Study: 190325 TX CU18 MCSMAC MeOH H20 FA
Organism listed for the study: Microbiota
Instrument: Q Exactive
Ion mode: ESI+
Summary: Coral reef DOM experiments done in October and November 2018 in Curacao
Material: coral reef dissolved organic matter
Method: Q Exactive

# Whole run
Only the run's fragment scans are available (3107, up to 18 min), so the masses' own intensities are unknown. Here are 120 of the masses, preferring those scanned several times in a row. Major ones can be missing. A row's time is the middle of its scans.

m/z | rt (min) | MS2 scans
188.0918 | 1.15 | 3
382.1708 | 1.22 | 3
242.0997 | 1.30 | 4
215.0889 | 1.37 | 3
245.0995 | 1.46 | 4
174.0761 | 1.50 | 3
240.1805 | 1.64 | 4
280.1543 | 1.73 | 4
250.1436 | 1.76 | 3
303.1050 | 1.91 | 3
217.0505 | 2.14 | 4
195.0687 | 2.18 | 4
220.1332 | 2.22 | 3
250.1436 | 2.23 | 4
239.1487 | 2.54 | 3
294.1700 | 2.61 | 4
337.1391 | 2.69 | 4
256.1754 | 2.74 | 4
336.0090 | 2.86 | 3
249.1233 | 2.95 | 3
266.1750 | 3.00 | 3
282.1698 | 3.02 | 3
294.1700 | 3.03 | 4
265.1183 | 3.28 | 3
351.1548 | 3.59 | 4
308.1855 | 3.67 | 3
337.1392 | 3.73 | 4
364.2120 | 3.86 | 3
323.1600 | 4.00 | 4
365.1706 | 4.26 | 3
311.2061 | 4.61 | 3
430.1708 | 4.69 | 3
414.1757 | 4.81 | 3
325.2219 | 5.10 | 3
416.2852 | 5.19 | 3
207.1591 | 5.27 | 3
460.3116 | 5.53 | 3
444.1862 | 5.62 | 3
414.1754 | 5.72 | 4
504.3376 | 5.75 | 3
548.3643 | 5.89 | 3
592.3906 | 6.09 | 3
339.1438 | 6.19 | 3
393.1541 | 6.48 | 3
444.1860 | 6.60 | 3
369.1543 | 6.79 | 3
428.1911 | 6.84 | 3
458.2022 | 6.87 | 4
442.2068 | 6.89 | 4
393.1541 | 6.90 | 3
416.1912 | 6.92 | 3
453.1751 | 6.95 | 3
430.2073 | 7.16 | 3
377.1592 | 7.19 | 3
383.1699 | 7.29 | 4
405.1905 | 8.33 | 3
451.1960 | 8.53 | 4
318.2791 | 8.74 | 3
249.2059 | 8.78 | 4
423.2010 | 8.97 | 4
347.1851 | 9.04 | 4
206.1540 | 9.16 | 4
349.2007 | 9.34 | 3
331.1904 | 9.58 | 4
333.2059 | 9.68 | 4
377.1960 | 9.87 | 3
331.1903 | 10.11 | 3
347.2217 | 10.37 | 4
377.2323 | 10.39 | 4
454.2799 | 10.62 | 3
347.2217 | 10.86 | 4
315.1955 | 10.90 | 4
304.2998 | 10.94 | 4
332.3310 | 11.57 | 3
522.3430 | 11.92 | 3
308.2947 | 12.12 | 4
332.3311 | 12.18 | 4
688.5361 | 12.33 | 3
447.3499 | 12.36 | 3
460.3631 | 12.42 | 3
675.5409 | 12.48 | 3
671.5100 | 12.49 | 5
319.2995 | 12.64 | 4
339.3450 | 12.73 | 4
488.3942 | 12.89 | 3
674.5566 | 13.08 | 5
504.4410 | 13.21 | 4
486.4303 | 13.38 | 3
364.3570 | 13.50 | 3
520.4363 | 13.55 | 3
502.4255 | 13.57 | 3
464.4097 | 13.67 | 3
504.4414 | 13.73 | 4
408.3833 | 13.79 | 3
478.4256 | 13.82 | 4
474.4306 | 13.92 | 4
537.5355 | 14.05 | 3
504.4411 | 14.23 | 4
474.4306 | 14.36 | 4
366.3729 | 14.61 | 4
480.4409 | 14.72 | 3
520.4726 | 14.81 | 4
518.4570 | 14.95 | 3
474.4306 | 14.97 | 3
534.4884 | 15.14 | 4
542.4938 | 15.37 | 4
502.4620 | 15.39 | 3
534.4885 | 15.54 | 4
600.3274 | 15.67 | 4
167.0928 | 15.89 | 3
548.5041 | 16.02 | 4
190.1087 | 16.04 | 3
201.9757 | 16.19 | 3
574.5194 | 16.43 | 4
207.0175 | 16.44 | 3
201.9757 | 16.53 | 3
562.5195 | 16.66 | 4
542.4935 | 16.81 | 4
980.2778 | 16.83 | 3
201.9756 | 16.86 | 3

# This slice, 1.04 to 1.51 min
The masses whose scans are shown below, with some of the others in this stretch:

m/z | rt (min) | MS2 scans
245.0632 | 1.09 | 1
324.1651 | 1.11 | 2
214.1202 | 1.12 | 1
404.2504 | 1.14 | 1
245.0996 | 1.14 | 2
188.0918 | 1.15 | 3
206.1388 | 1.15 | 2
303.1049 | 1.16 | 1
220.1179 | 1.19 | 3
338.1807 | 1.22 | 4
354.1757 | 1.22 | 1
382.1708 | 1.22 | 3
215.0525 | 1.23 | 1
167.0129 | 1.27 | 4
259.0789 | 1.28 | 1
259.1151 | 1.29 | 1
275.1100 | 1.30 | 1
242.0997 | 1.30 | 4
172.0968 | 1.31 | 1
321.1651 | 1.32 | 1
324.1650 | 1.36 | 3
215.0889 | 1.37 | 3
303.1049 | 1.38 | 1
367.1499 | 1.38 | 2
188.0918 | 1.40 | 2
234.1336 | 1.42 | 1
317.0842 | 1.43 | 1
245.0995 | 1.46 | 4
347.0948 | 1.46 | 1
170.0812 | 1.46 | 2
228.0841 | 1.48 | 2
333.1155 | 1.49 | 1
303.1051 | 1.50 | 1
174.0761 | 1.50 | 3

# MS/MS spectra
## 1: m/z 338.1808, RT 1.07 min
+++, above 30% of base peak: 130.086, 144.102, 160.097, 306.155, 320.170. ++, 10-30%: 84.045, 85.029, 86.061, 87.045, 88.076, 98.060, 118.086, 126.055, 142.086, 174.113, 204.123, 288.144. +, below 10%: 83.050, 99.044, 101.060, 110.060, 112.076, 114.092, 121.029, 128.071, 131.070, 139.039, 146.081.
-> Mass differences fit CH4O to 306.155. Fragments with one fitting formula: 174.113 C8H16NO3+, 160.097 C7H14NO3+, 146.081 C6H12NO3+, 144.102 C7H14NO2+, 142.086 C7H12NO2+, 131.070 C6H11O3+, 130.086 C6H12NO2+, 128.071 C6H10NO2+, 126.055 C6H8NO2+, 118.086 C5H12NO2+, 114.092 C6H12NO+, 112.076 C6H10NO+, 110.060 C6H8NO+, 101.060 C5H9O2+, 99.044 C5H7O2+, 98.060 C5H8NO+, 88.076 C4H10NO+, 87.045 C4H7O2+, 86.061 C4H8NO+, 85.029 C4H5O2+, 84.045 C4H6NO+, 83.050 C5H7O+.

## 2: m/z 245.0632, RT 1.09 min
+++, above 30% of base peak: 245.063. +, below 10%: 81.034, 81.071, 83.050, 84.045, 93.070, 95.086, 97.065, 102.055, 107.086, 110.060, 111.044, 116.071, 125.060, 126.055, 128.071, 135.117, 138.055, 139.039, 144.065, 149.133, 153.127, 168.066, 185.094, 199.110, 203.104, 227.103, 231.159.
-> Fragments with one fitting formula: 168.066 C8H10NO3+, 138.055 C7H8NO2+, 126.055 C6H8NO2+, 110.060 C6H8NO+, 107.086 C8H11+, 102.055 C4H8NO2+, 93.070 C7H9+, 84.045 C4H6NO+, 83.050 C5H7O+. Possible markers: 84.045 (glutamate or glutamine fragment).

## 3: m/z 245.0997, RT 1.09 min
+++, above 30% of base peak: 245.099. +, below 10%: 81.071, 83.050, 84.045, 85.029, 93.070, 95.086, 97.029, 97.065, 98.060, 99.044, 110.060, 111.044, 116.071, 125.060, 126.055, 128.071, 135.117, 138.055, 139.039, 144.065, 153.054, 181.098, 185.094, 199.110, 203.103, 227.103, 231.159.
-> Ion C9H18NaO6+, likely [M+Na]+ of C9H18O6; structure open.

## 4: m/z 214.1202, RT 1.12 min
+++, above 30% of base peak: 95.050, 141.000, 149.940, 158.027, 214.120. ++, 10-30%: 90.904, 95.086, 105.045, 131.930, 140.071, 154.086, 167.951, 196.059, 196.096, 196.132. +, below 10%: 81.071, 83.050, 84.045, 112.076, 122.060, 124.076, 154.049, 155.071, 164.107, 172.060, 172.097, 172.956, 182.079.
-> Fragments with one fitting formula: 155.071 C8H11O3+, 140.071 C7H10NO2+, 124.076 C7H10NO+, 122.060 C7H8NO+, 112.076 C6H10NO+, 95.086 C7H11+, 95.050 C6H7O+, 84.045 C4H6NO+, 83.050 C5H7O+, 81.071 C6H9+.

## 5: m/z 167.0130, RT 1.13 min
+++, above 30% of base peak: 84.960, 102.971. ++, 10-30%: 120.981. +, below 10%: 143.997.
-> Likely inorganic or metal-containing ion.

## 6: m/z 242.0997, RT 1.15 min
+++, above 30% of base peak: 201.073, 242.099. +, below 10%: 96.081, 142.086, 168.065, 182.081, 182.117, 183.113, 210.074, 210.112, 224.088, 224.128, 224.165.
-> Tentative composition C9H17NNaO5+. This scan alone may not settle the call.
Peak formulas, by exact mass:
242.099 = precursor
210.074 = C8H13NNaO4+
201.073 = C7H14NaO5+
182.081 = C9H12NO3+
168.065 = C8H10NO3+
142.086 = C7H12NO2+
96.081 = C6H10N+

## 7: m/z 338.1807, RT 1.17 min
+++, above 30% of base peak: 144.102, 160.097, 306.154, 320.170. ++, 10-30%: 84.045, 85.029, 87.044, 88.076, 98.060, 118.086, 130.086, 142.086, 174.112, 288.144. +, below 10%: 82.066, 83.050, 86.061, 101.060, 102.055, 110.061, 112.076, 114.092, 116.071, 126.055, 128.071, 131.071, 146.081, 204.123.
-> Mass differences fit H2O to 320.170, CH4O to 306.154. Fragments with one fitting formula: 174.112 C8H16NO3+, 144.102 C7H14NO2+, 142.086 C7H12NO2+, 131.071 C6H11O3+, 130.086 C6H12NO2+, 128.071 C6H10NO2+, 126.055 C6H8NO2+, 118.086 C5H12NO2+, 116.071 C5H10NO2+, 114.092 C6H12NO+, 112.076 C6H10NO+, 110.061 C6H8NO+, 102.055 C4H8NO2+, 101.060 C5H9O2+, 98.060 C5H8NO+, 88.076 C4H10NO+, 87.044 C4H7O2+, 86.061 C4H8NO+, 85.029 C4H5O2+, 84.045 C4H6NO+, 83.050 C5H7O+, 82.066 C5H8N+.

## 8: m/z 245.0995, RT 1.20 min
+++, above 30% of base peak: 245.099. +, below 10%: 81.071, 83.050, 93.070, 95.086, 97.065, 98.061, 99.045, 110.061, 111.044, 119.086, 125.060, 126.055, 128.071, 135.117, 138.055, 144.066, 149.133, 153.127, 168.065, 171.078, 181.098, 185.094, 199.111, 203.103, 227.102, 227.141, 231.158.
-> Fragments with one fitting formula: 168.065 C8H10NO3+, 138.055 C7H8NO2+, 128.071 C6H10NO2+, 126.055 C6H8NO2+, 119.086 C9H11+, 95.086 C7H11+, 93.070 C7H9+, 83.050 C5H7O+, 81.071 C6H9+.

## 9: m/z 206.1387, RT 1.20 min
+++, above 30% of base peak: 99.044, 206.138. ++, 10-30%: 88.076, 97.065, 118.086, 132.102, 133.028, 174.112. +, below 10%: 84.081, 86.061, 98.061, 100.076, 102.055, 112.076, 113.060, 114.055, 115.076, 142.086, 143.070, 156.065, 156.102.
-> Composition C9H20NO4+; not identified further.
Peak formulas, by exact mass:
206.138 = precursor
174.112 = C8H16NO3+
156.102 = C8H14NO2+
143.070 = C7H11O3+
142.086 = C7H12NO2+
132.102 = C6H14NO2+
118.086 = C5H12NO2+
115.076 = C6H11O2+
113.060 = C6H9O2+
112.076 = C6H10NO+
102.055 = C4H8NO2+
100.076 = C5H10NO+
99.044 = C5H7O2+
98.061 = C5H8NO+
97.065 = C6H9O+
88.076 = C4H10NO+
86.061 = C4H8NO+
84.081 = C5H10N+

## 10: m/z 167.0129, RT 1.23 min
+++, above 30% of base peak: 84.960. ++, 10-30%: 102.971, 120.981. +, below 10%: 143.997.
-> Likely inorganic or metal-containing ion.

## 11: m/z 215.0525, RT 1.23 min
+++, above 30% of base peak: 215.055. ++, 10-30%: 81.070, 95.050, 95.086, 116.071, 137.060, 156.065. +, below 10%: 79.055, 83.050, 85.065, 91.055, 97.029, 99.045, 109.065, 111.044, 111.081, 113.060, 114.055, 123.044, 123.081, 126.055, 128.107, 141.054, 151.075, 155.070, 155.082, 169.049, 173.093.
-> Fragments with one fitting formula: 113.060 C6H9O2+, 99.045 C5H7O2+, 91.055 C7H7+, 85.065 C5H9O+, 83.050 C5H7O+. Possible markers: 91.055 (benzyl or tropylium).

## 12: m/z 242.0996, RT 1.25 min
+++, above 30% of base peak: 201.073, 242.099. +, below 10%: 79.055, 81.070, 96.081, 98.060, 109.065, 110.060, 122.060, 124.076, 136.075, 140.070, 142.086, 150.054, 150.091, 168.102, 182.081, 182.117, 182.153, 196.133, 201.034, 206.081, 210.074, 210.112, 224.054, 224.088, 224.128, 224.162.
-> Tentative composition C9H17NNaO5+.
Peak formulas, by exact mass:
242.099 = precursor
210.074 = C8H13NNaO4+
201.073 = C7H14NaO5+
168.102 = C9H14NO2+
150.091 = C9H12NO+
142.086 = C7H12NO2+
140.070 = C7H10NO2+
136.075 = C8H10NO+
124.076 = C7H10NO+
122.060 = C7H8NO+
110.060 = C6H8NO+
109.065 = C7H9O+
98.060 = C5H8NO+
96.081 = C6H10N+
81.070 = C6H9+
79.055 = C6H7+

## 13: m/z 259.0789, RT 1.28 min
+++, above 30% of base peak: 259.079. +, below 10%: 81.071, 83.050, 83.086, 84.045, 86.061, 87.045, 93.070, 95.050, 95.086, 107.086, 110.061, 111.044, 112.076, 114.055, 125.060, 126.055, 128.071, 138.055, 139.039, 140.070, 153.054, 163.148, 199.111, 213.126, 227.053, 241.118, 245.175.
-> Mass differences fit CH4O to 227.053. Fragments with one fitting formula: 140.070 C7H10NO2+, 138.055 C7H8NO2+, 128.071 C6H10NO2+, 126.055 C6H8NO2+, 114.055 C5H8NO2+, 112.076 C6H10NO+, 110.061 C6H8NO+, 107.086 C8H11+, 95.086 C7H11+, 95.050 C6H7O+, 93.070 C7H9+, 87.045 C4H7O2+, 86.061 C4H8NO+, 84.045 C4H6NO+, 83.050 C5H7O+, 81.071 C6H9+. Possible markers: 84.045 (glutamate or glutamine fragment).

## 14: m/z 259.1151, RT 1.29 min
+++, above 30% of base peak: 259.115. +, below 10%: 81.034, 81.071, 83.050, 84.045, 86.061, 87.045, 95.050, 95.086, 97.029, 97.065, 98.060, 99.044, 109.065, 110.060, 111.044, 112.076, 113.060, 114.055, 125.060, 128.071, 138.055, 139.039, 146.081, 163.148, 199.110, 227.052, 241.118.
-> Fragments with one fitting formula: 138.055 C7H8NO2+, 128.071 C6H10NO2+, 114.055 C5H8NO2+, 112.076 C6H10NO+, 110.060 C6H8NO+, 109.065 C7H9O+, 98.060 C5H8NO+, 97.065 C6H9O+, 95.086 C7H11+, 95.050 C6H7O+, 87.045 C4H7O2+, 83.050 C5H7O+, 81.034 C5H5O+.

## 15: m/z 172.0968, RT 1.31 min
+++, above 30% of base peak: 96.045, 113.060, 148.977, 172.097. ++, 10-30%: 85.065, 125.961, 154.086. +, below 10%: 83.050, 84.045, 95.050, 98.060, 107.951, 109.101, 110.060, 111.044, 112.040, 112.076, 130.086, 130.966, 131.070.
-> Composition C8H14NO3+; not identified further.
Peak formulas, by exact mass:
172.097 = precursor
154.086 = C8H12NO2+
131.070 = C6H11O3+
130.086 = C6H12NO2+
113.060 = C6H9O2+
112.076 = C6H10NO+
112.040 = C5H6NO2+
111.044 = C6H7O2+
110.060 = C6H8NO+
98.060 = C5H8NO+
96.045 = C5H6NO+
95.050 = C6H7O+
85.065 = C5H9O+
84.045 = C4H6NO+
83.050 = C5H7O+

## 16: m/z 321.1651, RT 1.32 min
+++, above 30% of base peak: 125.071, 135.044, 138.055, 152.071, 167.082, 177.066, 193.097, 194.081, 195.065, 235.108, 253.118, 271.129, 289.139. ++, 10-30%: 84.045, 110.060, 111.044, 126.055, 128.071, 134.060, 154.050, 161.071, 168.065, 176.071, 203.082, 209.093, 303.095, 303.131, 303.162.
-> Ion C13H25N2O7+, likely [M+H]+ of C13H24N2O7; structure open.
Peak formulas, by exact mass:
303.131 = C13H21NO7+•
289.139 = C12H21N2O6+
271.129 = C12H19N2O5+
253.118 = C12H17N2O4+
235.108 = C12H15N2O3+
209.093 = C10H13N2O3+
203.082 = C11H11N2O2+
194.081 = C10H12NO3+
193.097 = C10H13N2O2+
176.071 = C10H10NO2+
167.082 = C8H11N2O2+
161.071 = C9H9N2O+
154.050 = C7H8NO3+
152.071 = C8H10NO2+
138.055 = C7H8NO2+
135.044 = C8H7O2+
134.060 = C8H8NO+
128.071 = C6H10NO2+
126.055 = C6H8NO2+
125.071 = C6H9N2O+
111.044 = C6H7O2+
110.060 = C6H8NO+
84.045 = C4H6NO+

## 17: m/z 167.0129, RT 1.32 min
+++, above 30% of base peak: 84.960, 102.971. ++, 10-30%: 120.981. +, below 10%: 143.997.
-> Likely inorganic or metal-containing ion.

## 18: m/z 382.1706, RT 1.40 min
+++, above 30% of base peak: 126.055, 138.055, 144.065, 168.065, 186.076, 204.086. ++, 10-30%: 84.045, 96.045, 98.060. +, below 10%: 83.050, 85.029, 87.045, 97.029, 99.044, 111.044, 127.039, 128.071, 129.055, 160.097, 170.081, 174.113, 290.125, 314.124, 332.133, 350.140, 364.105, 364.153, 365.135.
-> Ion C15H28NO10+, likely [M+H]+ of C15H27NO10; structure open.
Peak formulas, by exact mass:
314.124 = C14H20NO7+
290.125 = C12H20NO7+
204.086 = C8H14NO5+
186.076 = C8H12NO4+
174.113 = C8H16NO3+
170.081 = C8H12NO3+
168.065 = C8H10NO3+
160.097 = C7H14NO3+
144.065 = C6H10NO3+
138.055 = C7H8NO2+
129.055 = C6H9O3+
128.071 = C6H10NO2+
127.039 = C6H7O3+
126.055 = C6H8NO2+
111.044 = C6H7O2+
99.044 = C5H7O2+
98.060 = C5H8NO+
97.029 = C5H5O2+
96.045 = C5H6NO+
87.045 = C4H7O2+
85.029 = C4H5O2+
84.045 = C4H6NO+
83.050 = C5H7O+

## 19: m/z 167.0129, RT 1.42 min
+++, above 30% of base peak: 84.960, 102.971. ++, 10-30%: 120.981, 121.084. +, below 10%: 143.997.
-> Likely inorganic or metal-containing ion.

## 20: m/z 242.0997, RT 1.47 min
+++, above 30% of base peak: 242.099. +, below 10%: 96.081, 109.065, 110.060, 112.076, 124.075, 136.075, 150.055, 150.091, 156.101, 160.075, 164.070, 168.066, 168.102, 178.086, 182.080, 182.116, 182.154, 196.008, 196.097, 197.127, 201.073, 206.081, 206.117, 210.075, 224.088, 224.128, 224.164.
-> Tentative composition C9H17NNaO5+.
Peak formulas, by exact mass:
242.099 = precursor
201.073 = C7H14NaO5+
182.080 = C7H13NNaO3+
168.102 = C9H14NO2+
168.066 = C8H10NO3+
164.070 = C9H10NO2+
156.101 = C8H14NO2+
150.091 = C9H12NO+
150.055 = C8H8NO2+
136.075 = C8H10NO+
124.075 = C7H10NO+
112.076 = C6H10NO+
110.060 = C6H8NO+
109.065 = C7H9O+
96.081 = C6H10N+

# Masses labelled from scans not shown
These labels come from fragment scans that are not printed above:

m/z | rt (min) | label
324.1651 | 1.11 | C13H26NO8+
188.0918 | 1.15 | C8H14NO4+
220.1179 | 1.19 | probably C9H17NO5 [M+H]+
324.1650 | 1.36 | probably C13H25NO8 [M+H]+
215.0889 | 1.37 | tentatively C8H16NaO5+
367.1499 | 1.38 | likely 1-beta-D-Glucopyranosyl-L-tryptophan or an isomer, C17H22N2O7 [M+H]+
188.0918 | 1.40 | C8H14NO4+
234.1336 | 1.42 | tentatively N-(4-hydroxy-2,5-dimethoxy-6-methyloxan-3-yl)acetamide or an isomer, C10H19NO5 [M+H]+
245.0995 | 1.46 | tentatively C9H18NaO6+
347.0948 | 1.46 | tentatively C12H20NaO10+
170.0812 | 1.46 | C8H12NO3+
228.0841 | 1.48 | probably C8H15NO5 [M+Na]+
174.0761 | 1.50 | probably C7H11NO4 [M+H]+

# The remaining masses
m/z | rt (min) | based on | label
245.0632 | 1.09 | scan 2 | not assigned
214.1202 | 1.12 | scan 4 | not assigned
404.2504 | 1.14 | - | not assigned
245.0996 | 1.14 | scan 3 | probably C9H18O6 [M+Na]+
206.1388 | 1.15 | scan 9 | C9H20NO4+
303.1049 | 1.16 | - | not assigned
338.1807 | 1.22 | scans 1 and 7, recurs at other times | not assigned (perhaps background, or a peak's tail)
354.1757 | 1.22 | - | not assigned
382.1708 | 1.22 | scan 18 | probably C15H27NO10 [M+H]+
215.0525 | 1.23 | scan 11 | not assigned
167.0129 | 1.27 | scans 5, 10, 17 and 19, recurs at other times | probably an inorganic or metal-containing ion (perhaps background, or a peak's tail)
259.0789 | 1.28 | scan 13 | not assigned
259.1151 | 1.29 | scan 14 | not assigned
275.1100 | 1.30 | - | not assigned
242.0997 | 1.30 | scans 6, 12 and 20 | tentatively C9H17NNaO5+
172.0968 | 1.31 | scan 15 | C8H14NO3+
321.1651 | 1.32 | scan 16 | probably C13H24N2O7 [M+H]+
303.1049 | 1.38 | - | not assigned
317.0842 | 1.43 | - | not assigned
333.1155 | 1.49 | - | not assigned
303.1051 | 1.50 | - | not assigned